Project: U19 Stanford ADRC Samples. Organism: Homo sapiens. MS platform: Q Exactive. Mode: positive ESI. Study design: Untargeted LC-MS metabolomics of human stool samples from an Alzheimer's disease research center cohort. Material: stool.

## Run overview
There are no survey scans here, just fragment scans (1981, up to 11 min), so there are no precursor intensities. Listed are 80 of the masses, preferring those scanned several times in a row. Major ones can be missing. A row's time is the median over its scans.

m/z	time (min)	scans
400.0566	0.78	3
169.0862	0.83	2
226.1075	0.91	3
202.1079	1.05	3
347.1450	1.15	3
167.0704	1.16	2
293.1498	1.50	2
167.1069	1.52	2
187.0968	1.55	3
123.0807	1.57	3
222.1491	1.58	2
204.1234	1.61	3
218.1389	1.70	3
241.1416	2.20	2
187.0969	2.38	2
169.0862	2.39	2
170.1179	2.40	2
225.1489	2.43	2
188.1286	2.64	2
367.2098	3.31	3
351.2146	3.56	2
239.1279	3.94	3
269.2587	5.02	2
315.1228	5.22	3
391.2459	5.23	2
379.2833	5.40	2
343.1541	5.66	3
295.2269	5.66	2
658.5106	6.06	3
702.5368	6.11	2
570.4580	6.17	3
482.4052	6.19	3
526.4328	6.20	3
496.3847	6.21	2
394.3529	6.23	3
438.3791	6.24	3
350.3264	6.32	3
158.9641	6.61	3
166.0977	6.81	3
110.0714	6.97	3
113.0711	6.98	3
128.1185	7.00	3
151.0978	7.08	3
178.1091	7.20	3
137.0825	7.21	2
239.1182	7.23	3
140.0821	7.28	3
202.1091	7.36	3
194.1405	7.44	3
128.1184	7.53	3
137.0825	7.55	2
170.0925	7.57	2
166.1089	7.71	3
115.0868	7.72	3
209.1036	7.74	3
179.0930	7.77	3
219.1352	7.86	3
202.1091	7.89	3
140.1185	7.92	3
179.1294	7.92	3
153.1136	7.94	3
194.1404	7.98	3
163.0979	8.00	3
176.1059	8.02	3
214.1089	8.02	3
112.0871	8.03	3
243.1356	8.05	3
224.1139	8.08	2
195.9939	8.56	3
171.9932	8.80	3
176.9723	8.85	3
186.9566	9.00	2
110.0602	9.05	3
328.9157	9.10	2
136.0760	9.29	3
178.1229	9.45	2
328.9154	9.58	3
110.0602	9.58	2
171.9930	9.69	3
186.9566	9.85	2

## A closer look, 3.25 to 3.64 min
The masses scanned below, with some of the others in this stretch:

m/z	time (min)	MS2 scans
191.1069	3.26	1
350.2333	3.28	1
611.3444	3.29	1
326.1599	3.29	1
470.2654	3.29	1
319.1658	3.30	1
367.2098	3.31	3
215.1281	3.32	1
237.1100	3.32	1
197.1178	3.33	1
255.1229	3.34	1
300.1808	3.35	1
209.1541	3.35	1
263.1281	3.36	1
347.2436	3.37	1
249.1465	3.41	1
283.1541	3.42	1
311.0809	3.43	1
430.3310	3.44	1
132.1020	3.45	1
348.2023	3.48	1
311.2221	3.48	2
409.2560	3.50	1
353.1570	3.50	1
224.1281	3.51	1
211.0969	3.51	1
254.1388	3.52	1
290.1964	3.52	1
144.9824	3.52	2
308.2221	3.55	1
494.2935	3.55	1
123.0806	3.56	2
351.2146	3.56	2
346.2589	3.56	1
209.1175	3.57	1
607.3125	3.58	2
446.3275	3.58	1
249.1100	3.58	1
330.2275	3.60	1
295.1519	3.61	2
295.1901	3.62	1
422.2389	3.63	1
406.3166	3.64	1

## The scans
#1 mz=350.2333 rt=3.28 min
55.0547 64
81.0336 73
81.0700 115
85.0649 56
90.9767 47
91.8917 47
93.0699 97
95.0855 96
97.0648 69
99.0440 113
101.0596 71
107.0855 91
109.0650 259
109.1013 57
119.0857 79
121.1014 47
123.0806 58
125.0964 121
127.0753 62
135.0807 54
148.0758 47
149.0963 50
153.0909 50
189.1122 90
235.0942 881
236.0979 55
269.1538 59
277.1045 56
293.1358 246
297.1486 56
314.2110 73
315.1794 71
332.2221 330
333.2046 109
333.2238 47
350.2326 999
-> Composition C20H32NO4+; not identified further. (p = 0.91).
Fragment ions:
- 55.0547: C4H7+
- 81.0336: C5H5O+
- 81.0700: C6H9+
- 85.0649: C5H9O+
- 93.0699: C7H9+
- 95.0855: C7H11+
- 97.0648: C6H9O+
- 99.0440: C5H7O2+
- 101.0596: C5H9O2+
- 107.0855: C8H11+
- 109.0650: C7H9O+
- 109.1013: C8H13+
- 119.0857: C9H11+
- 121.1014: C9H13+
- 123.0806: C8H11O+
- 125.0964: C8H13O+
- 127.0753: C7H11O2+
- 135.0807: C9H11O+
- 149.0963: C10H13O+
- 153.0909: C9H13O2+ (C11H19NO2 lost)
- 189.1122: C9H17O4+ (C11H15N lost)
- 269.1538: C18H21O2+
- 314.2110: C20H28NO2+ (2 H2O lost)
- 332.2221: C20H30NO3+ (H2O lost)
- 350.2326: C20H32NO4+ precursor

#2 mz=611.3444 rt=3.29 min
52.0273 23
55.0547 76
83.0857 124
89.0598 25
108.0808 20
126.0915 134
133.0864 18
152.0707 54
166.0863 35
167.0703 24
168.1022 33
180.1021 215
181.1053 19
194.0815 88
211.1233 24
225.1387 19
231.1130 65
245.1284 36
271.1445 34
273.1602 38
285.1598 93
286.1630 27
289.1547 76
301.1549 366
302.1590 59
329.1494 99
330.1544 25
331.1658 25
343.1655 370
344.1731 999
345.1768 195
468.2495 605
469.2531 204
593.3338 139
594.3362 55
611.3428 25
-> Likely formula C33H46N4O7 ([M+H]+, ion C33H47N4O7+). (p = 0.97).
Fragment ions:
- 55.0547: C4H7+
- 83.0857: C6H11+
- 126.0915: C7H12NO+
- 152.0707: C8H10NO2+
- 180.1021: C10H14NO2+
- 194.0815: C10H12NO3+
- 231.1130: C13H15N2O2+
- 285.1598: C17H21N2O2+
- 289.1547: C16H21N2O3+
- 301.1549: C17H21N2O3+
- 329.1494: C18H21N2O4+
- 343.1655: C19H23N2O4+
- 344.1731: C19H24N2O4+•
- 468.2495: C26H34N3O5+ (C7H13NO2 lost)
- 593.3338: C33H45N4O6+ (H2O lost)
- 611.3428: C33H47N4O7+ precursor

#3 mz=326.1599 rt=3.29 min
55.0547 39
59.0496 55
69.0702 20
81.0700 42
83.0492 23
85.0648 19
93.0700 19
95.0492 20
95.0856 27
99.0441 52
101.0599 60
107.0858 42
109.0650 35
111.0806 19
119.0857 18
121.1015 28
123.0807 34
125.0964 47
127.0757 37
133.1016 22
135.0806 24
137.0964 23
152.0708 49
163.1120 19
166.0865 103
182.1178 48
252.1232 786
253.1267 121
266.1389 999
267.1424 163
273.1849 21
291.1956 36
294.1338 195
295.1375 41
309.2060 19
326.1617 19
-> Ion formula probably C16H24NO6+. (p = 0.60).
Fragment ions:
- 59.0496: C3H7O+
- 81.0700: C6H9+
- 99.0441: C5H7O2+
- 101.0599: C5H9O2+
- 107.0858: C8H11+
- 125.0964: C8H13O+
- 152.0708: C8H10NO2+ (C8H14O4 lost)
- 166.0865: C9H12NO2+ (C7H12O4 lost)
- 182.1178: C10H16NO2+ (C6H8O4 lost)
- 252.1232: C13H18NO4+ (C3H6O2 lost)
- 266.1389: C14H20NO4+ (C2H4O2 lost)
- 294.1338: C15H20NO5+ (CH4O lost)
- 326.1617: C16H24NO6+ precursor

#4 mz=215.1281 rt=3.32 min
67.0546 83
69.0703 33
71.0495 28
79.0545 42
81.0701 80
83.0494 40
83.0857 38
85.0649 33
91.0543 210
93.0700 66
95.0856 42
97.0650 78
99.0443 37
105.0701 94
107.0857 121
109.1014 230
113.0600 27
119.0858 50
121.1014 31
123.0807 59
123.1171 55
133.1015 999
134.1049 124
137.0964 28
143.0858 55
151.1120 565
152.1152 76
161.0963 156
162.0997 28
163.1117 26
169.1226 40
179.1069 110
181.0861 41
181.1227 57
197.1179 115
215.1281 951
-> Tentatively the lipid FA 11:2;O2 (C11H18O4, [M+H]+). (p = 0.60).
Fragment ions:
- 67.0546: C5H7+ (C6H12O4 lost)
- 79.0545: C6H7+ (C5H12O4 lost)
- 81.0701: C6H9+ (C5H10O4 lost)
- 83.0494: C5H7O+ (C6H12O3 lost)
- 91.0543: C7H7+
- 93.0700: C7H9+ (C4H10O4 lost)
- 95.0856: C7H11+ (C4H8O4 lost)
- 97.0650: C6H9O+ (C5H10O3 lost)
- 105.0701: C8H9+
- 107.0857: C8H11+ (C3H8O4 lost)
- 109.1014: C8H13+ (C3H6O4 lost)
- 119.0858: C9H11+
- 123.0807: C8H11O+ (C3H8O3 lost)
- 123.1171: C9H15+ (C2H4O4 lost)
- 133.1015: C10H13+
- 143.0858: C11H11+
- 151.1120: C10H15O+ (CH2O2 + H2O lost)
- 161.0963: C11H13O+ (3 H2O lost)
- 169.1226: C10H17O2+ (CH2O2 lost)
- 179.1069: C11H15O2+ (2 H2O lost)
- 181.0861: C10H13O3+
- 197.1179: C11H17O3+ (H2O lost)
- 215.1281: C11H19O4+ precursor

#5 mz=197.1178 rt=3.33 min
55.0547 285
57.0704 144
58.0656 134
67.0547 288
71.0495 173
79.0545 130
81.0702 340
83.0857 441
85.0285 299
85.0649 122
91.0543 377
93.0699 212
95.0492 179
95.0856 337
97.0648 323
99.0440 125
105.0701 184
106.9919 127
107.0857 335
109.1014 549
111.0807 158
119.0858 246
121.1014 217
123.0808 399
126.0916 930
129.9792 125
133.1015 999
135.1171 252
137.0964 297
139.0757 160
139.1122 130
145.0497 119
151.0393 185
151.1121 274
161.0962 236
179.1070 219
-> Elutes with scan 4, and together they fit one molecule, C11H18O4, as [M+H]+ there and [M+H-H2O]+ here. Without that clue: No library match. No confident formula. Precursor loses 2 H2O to 161.0962, CH2O2 to 151.1121, C2H4O2 to 137.0964, CH2O2 + H2O to 133.1015. By mass alone: 151.1121 C10H15O+, 139.1122 C9H15O+, 137.0964 C9H13O+, 135.1171 C10H15+, 133.1015 C10H13+, 126.0916 C7H12NO+, 123.0808 C8H11O+, 121.1014 C9H13+, 119.0858 C9H11+, 111.0807 C7H11O+, 109.1014 C8H13+, 107.0857 C8H11+, 105.0701 C8H9+, 95.0856 C7H11+, 95.0492 C6H7O+, 93.0699 C7H9+, 91.0543 C7H7+, 85.0649 C5H9O+, 85.0285 C4H5O2+, 83.0857 C6H11+, 81.0702 C6H9+, 79.0545 C6H7+, 71.0495 C4H7O+, 67.0547 C5H7+, 58.0656 C3H8N+, 57.0704 C4H9+, 55.0547 C4H7+.

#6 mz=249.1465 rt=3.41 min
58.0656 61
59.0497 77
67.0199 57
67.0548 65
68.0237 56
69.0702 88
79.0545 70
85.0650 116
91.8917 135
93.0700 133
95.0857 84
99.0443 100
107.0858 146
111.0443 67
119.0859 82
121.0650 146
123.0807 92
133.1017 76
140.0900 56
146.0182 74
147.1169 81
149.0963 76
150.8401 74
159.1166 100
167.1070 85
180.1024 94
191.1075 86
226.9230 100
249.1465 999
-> Likely formula C13H22O3 ([M+Na]+, ion C13H22NaO3+). Another ion of the same compound would help confirm this. (p = 0.91).
Fragment ions:
- 59.0497: C3H7O+ (C10H15NaO2 lost)
- 67.0548: C5H7+ (C8H15NaO3 lost)
- 69.0702: C5H9+ (C8H13NaO3 lost)
- 79.0545: C6H7+ (C7H15NaO3 lost)
- 85.0650: C5H9O+ (C8H13NaO2 lost)
- 93.0700: C7H9+ (C6H13NaO3 lost)
- 95.0857: C7H11+ (C6H11NaO3 lost)
- 99.0443: C5H7O2+ (C8H15NaO lost)
- 107.0858: C8H11+ (C5H11NaO3 lost)
- 111.0443: C6H7O2+ (C7H15NaO lost)
- 119.0859: C9H11+
- 121.0650: C8H9O+
- 123.0807: C8H11O+ (C5H11NaO2 lost)
- 133.1017: C10H13+
- 147.1169: C11H15+
- 149.0963: C10H13O+
- 159.1166: C12H15+
- 167.1070: C10H15O2+ (C3H7NaO lost)
- 249.1465: C13H22NaO3+ precursor

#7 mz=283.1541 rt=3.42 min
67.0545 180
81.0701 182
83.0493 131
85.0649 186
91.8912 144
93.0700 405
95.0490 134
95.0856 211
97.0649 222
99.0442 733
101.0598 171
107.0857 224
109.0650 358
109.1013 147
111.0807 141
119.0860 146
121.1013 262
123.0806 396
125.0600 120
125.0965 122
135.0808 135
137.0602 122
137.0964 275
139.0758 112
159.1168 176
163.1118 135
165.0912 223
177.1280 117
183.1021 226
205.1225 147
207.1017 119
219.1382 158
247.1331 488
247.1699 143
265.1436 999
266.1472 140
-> Composition C15H23O5+; not identified further. (p = 1.00).
Fragment ions:
- 67.0545: C5H7+
- 81.0701: C6H9+
- 83.0493: C5H7O+
- 85.0649: C5H9O+ (C10H14O4 lost)
- 93.0700: C7H9+ (C8H14O5 lost)
- 95.0490: C6H7O+ (C9H16O4 lost)
- 95.0856: C7H11+ (C8H12O5 lost)
- 97.0649: C6H9O+ (C9H14O4 lost)
- 99.0442: C5H7O2+ (C10H16O3 lost)
- 101.0598: C5H9O2+ (C10H14O3 lost)
- 107.0857: C8H11+ (C7H12O5 lost)
- 109.0650: C7H9O+ (C8H14O4 lost)
- 109.1013: C8H13+ (C7H10O5 lost)
- 111.0807: C7H11O+ (C8H12O4 lost)
- 119.0860: C9H11+ (C6H12O5 lost)
- 121.1013: C9H13+ (C6H10O5 lost)
- 123.0806: C8H11O+ (C7H12O4 lost)
- 125.0600: C7H9O2+ (C8H14O3 lost)
- 125.0965: C8H13O+ (C7H10O4 lost)
- 135.0808: C9H11O+ (C6H12O4 lost)
- 137.0602: C8H9O2+ (C7H14O3 lost)
- 137.0964: C9H13O+ (C6H10O4 lost)
- 139.0758: C8H11O2+ (C7H12O3 lost)
- 159.1168: C12H15+ (C3H8O5 lost)
- 163.1118: C11H15O+ (C4H8O4 lost)
- 165.0912: C10H13O2+ (C5H10O3 lost)
- 177.1280: C12H17O+ (C3H6O4 lost)
- 183.1021: C10H15O3+ (C5H8O2 lost)
- 205.1225: C13H17O2+ (C2H6O3 lost)
- 207.1017: C12H15O3+ (C3H8O2 lost)
- 219.1382: C14H19O2+ (CH2O2 + H2O lost)
- 247.1331: C15H19O3+ (2 H2O lost)
- 265.1436: C15H21O4+ (H2O lost)

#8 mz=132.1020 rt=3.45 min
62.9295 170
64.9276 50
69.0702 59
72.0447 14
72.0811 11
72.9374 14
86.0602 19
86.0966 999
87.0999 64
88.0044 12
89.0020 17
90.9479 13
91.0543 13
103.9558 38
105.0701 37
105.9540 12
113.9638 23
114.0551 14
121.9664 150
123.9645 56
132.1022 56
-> Likely formula C6H13NO2 ([M+H]+, ion C6H14NO2+). (p = 1.00).
Fragment ions:
- 69.0702: C5H9+ (CH5NO2 lost)
- 86.0966: C5H12N+ (CH2O2 lost)
- 132.1022: C6H14NO2+ precursor
Structure candidates for C6H13NO2 [M+H]+, most likely first:
- Leucine, CC(C)CC(N)C(=O)O: 0.34
- Isoleucine, CCC(C)C(N)C(=O)O: 0.13
- not listed: 0.53

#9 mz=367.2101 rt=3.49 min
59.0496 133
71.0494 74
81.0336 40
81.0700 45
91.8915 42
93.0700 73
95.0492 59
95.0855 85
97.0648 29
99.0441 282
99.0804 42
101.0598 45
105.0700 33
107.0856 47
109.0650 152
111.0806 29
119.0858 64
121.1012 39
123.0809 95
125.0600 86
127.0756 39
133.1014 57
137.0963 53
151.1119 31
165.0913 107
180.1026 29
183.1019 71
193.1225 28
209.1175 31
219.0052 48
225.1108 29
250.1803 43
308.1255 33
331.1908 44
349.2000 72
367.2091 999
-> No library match. Candidate ion formulas, none certain: C18H32NaO6+ 0.22. Precursor loses H2O to 349.2000. By mass alone: 151.1119 C10H15O+, 137.0963 C9H13O+, 133.1014 C10H13+, 127.0756 C7H11O2+, 125.0600 C7H9O2+, 123.0809 C8H11O+, 121.1012 C9H13+, 119.0858 C9H11+, 111.0806 C7H11O+, 109.0650 C7H9O+, 107.0856 C8H11+, 105.0700 C8H9+, 101.0598 C5H9O2+, 99.0441 C5H7O2+, 95.0855 C7H11+, 95.0492 C6H7O+, 93.0700 C7H9+, 81.0700 C6H9+, 81.0336 C5H5O+, 71.0494 C4H7O+, 59.0496 C3H7O+.

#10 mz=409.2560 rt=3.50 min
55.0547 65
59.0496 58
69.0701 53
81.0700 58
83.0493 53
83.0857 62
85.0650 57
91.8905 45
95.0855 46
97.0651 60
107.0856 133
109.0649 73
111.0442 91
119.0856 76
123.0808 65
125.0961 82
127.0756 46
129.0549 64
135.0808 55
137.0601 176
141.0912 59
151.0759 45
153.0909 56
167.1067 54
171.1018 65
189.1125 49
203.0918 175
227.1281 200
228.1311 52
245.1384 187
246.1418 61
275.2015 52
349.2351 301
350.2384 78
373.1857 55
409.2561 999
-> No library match. No confident formula. Precursor loses C2H4O2 to 349.2351. By mass alone: 171.1018 C9H15O3+, 141.0912 C8H13O2+, 135.0808 C9H11O+, 129.0549 C6H9O3+, 127.0756 C7H11O2+, 123.0808 C8H11O+, 119.0856 C9H11+, 111.0442 C6H7O2+, 109.0649 C7H9O+, 107.0856 C8H11+, 97.0651 C6H9O+, 95.0855 C7H11+, 85.0650 C5H9O+, 83.0857 C6H11+, 83.0493 C5H7O+, 81.0700 C6H9+, 69.0701 C5H9+, 59.0496 C3H7O+, 55.0547 C4H7+.

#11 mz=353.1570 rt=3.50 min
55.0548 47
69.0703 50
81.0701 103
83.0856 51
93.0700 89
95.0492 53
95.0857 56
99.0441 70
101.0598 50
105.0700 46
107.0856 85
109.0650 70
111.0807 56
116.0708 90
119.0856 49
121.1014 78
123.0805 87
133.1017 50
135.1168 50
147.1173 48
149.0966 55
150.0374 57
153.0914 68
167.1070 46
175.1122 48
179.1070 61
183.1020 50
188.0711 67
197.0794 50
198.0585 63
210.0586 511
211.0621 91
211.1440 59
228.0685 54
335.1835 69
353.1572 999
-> Composition C16H26NaO7+; not identified further. Another ion of the same compound would help confirm this.

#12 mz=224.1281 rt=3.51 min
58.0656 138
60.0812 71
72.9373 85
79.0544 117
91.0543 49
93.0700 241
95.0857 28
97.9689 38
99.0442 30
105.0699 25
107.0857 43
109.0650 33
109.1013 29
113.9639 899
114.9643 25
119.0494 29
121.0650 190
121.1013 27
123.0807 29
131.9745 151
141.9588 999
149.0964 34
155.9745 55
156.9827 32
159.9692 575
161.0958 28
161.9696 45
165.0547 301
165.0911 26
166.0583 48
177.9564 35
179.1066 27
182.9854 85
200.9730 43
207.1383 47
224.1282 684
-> Composition C12H18NO3+; not identified further. This scan alone may not settle the call. Much of the strong signal is not assigned to this ion.

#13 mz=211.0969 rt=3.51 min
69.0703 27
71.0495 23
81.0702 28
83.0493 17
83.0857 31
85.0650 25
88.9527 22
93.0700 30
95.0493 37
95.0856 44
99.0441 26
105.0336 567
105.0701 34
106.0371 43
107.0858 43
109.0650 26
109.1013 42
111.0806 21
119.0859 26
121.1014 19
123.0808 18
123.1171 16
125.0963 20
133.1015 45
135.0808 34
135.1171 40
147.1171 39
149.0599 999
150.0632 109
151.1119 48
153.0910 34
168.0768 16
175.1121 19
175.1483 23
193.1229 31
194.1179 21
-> [M+H]+ of C11H14O4; a weak lead is 2-(2-Hydroxyethoxy)ethyl benzoate, O=C(OCCOCCO)c1ccccc1 or something close to it. (p = 0.52).
Fragment ions:
- 95.0856: C7H11+ (C4H4O4 lost)
- 105.0336: C7H5O+ (C4H10O3 lost)
- 107.0858: C8H11+ (C3H4O4 lost)
- 109.1013: C8H13+ (C3H2O4 lost)
- 133.1015: C10H13+ (CH2O4 lost)
- 149.0599: C9H9O2+ (C2H6O2 lost)
Structure candidates for C11H14O4 [M+H]+, most likely first:
- 2-(2-Hydroxyethoxy)ethyl benzoate, O=C(OCCOCCO)c1ccccc1: 0.42
- not listed: 0.58

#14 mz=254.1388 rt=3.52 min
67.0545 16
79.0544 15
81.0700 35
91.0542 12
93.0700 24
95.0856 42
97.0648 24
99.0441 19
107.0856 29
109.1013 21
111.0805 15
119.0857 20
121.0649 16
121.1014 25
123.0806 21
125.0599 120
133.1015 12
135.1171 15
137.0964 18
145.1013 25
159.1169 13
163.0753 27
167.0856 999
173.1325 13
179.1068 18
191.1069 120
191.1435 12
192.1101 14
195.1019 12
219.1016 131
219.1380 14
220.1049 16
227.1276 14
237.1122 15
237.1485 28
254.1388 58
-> Composition C13H20NO4+; not identified further.

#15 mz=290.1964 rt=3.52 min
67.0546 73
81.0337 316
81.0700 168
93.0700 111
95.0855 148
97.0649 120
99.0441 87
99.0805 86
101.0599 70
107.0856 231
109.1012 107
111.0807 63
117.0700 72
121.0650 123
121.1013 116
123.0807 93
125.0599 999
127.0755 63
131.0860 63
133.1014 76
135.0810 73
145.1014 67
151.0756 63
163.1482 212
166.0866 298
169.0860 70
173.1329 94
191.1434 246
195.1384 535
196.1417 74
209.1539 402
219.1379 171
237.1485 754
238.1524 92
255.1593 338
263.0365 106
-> Likely formula C14H24O5 ([M+NH4]+, ion C14H28NO5+). (p = 0.97).
Fragment ions:
- 67.0546: C5H7+
- 81.0337: C5H5O+
- 81.0700: C6H9+
- 93.0700: C7H9+
- 95.0855: C7H11+ (C7H17NO5 lost)
- 97.0649: C6H9O+ (C8H19NO4 lost)
- 99.0441: C5H7O2+ (C9H21NO3 lost)
- 99.0805: C6H11O+ (C8H17NO4 lost)
- 101.0599: C5H9O2+ (C9H19NO3 lost)
- 107.0856: C8H11+
- 109.1012: C8H13+ (C6H15NO5 lost)
- 111.0807: C7H11O+ (C7H17NO4 lost)
- 117.0700: C9H9+
- 121.0650: C8H9O+
- 121.1013: C9H13+
- 123.0807: C8H11O+
- 125.0599: C7H9O2+
- 127.0755: C7H11O2+ (C7H17NO3 lost)
- 131.0860: C10H11+
- 133.1014: C10H13+
- 135.0810: C9H11O+
- 145.1014: C11H13+
- 151.0756: C9H11O2+
- 163.1482: C12H19+
- 173.1329: C13H17+
- 191.1434: C13H19O+
- 195.1384: C12H19O2+
- 209.1539: C13H21O2+
- 219.1379: C14H19O2+
- 237.1485: C14H21O3+ (2 H2O + NH3 lost)
- 255.1593: C14H23O4+ (H2O + NH3 lost)

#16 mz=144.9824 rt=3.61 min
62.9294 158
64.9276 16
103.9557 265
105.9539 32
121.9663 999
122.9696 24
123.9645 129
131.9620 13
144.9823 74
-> Reads as inorganic or metal-containing ion. (p = 0.80)

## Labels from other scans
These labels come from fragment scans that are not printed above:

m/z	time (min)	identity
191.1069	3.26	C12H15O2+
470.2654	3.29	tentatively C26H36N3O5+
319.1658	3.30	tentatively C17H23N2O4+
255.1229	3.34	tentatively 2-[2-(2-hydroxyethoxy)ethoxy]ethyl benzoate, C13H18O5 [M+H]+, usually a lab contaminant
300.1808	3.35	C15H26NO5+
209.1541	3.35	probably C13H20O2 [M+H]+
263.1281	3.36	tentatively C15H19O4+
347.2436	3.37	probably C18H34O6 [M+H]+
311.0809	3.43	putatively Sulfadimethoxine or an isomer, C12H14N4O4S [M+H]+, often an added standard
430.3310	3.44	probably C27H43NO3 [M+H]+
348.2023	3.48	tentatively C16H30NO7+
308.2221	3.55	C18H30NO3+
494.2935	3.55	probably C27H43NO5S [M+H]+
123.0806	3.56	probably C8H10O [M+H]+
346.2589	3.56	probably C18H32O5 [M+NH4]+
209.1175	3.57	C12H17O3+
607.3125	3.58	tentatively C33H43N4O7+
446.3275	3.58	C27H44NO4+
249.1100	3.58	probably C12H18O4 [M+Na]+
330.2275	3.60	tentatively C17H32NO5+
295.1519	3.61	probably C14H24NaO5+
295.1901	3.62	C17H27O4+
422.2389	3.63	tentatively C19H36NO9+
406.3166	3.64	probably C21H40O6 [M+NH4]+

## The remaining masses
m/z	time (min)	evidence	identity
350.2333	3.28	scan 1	C20H32NO4+
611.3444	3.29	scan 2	probably C33H46N4O7 [M+H]+
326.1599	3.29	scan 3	tentatively C16H24NO6+
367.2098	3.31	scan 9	unlabelled
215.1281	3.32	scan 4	tentatively FA 11:2;O2, C11H18O4 [M+H]+
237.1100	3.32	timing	probably [M+Na]+ of the molecule that gives 215.1281 (tentatively FA 11:2;O2)
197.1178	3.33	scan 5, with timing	probably [M+H-H2O]+ of the molecule that gives 215.1281 (tentatively FA 11:2;O2)
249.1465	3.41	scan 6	probably C13H22O3 [M+Na]+
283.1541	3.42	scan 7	C15H23O5+
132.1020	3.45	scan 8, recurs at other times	probably C6H13NO2 [M+H]+ (perhaps background, or a peak's tail)
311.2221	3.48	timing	probably [M+H-H2O]+ of the molecule that gives 346.2589 (C18H32O5)
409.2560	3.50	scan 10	unlabelled
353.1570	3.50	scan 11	probably C16H26NaO7+
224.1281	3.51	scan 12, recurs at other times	probably C12H18NO3+ (the spectrum may be mixed) (perhaps background, or a peak's tail)
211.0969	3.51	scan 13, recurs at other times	tentatively 2-(2-Hydroxyethoxy)ethyl benzoate or an isomer, C11H14O4 [M+H]+, usually a lab contaminant (perhaps background, or a peak's tail)
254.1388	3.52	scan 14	probably C13H20NO4+
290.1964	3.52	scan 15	probably C14H24O5 [M+NH4]+
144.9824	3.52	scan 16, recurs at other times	probably an inorganic or metal-containing ion (perhaps background, or a peak's tail)
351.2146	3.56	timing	probably [M+Na]+ of the molecule that gives 346.2589 (C18H32O5)

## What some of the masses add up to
- At 3.32 min, 3 masses probably come from one molecule, tentatively FA 11:2;O2 (C11H18O4): 215.1281 [M+H]+, 237.1100 [M+Na]+ and 197.1178 [M+H-H2O]+.
- At 3.56 min, 3 masses probably come from one molecule, C18H32O5: 346.2589 [M+NH4]+, 351.2146 [M+Na]+ and 311.2221 [M+H-H2O]+.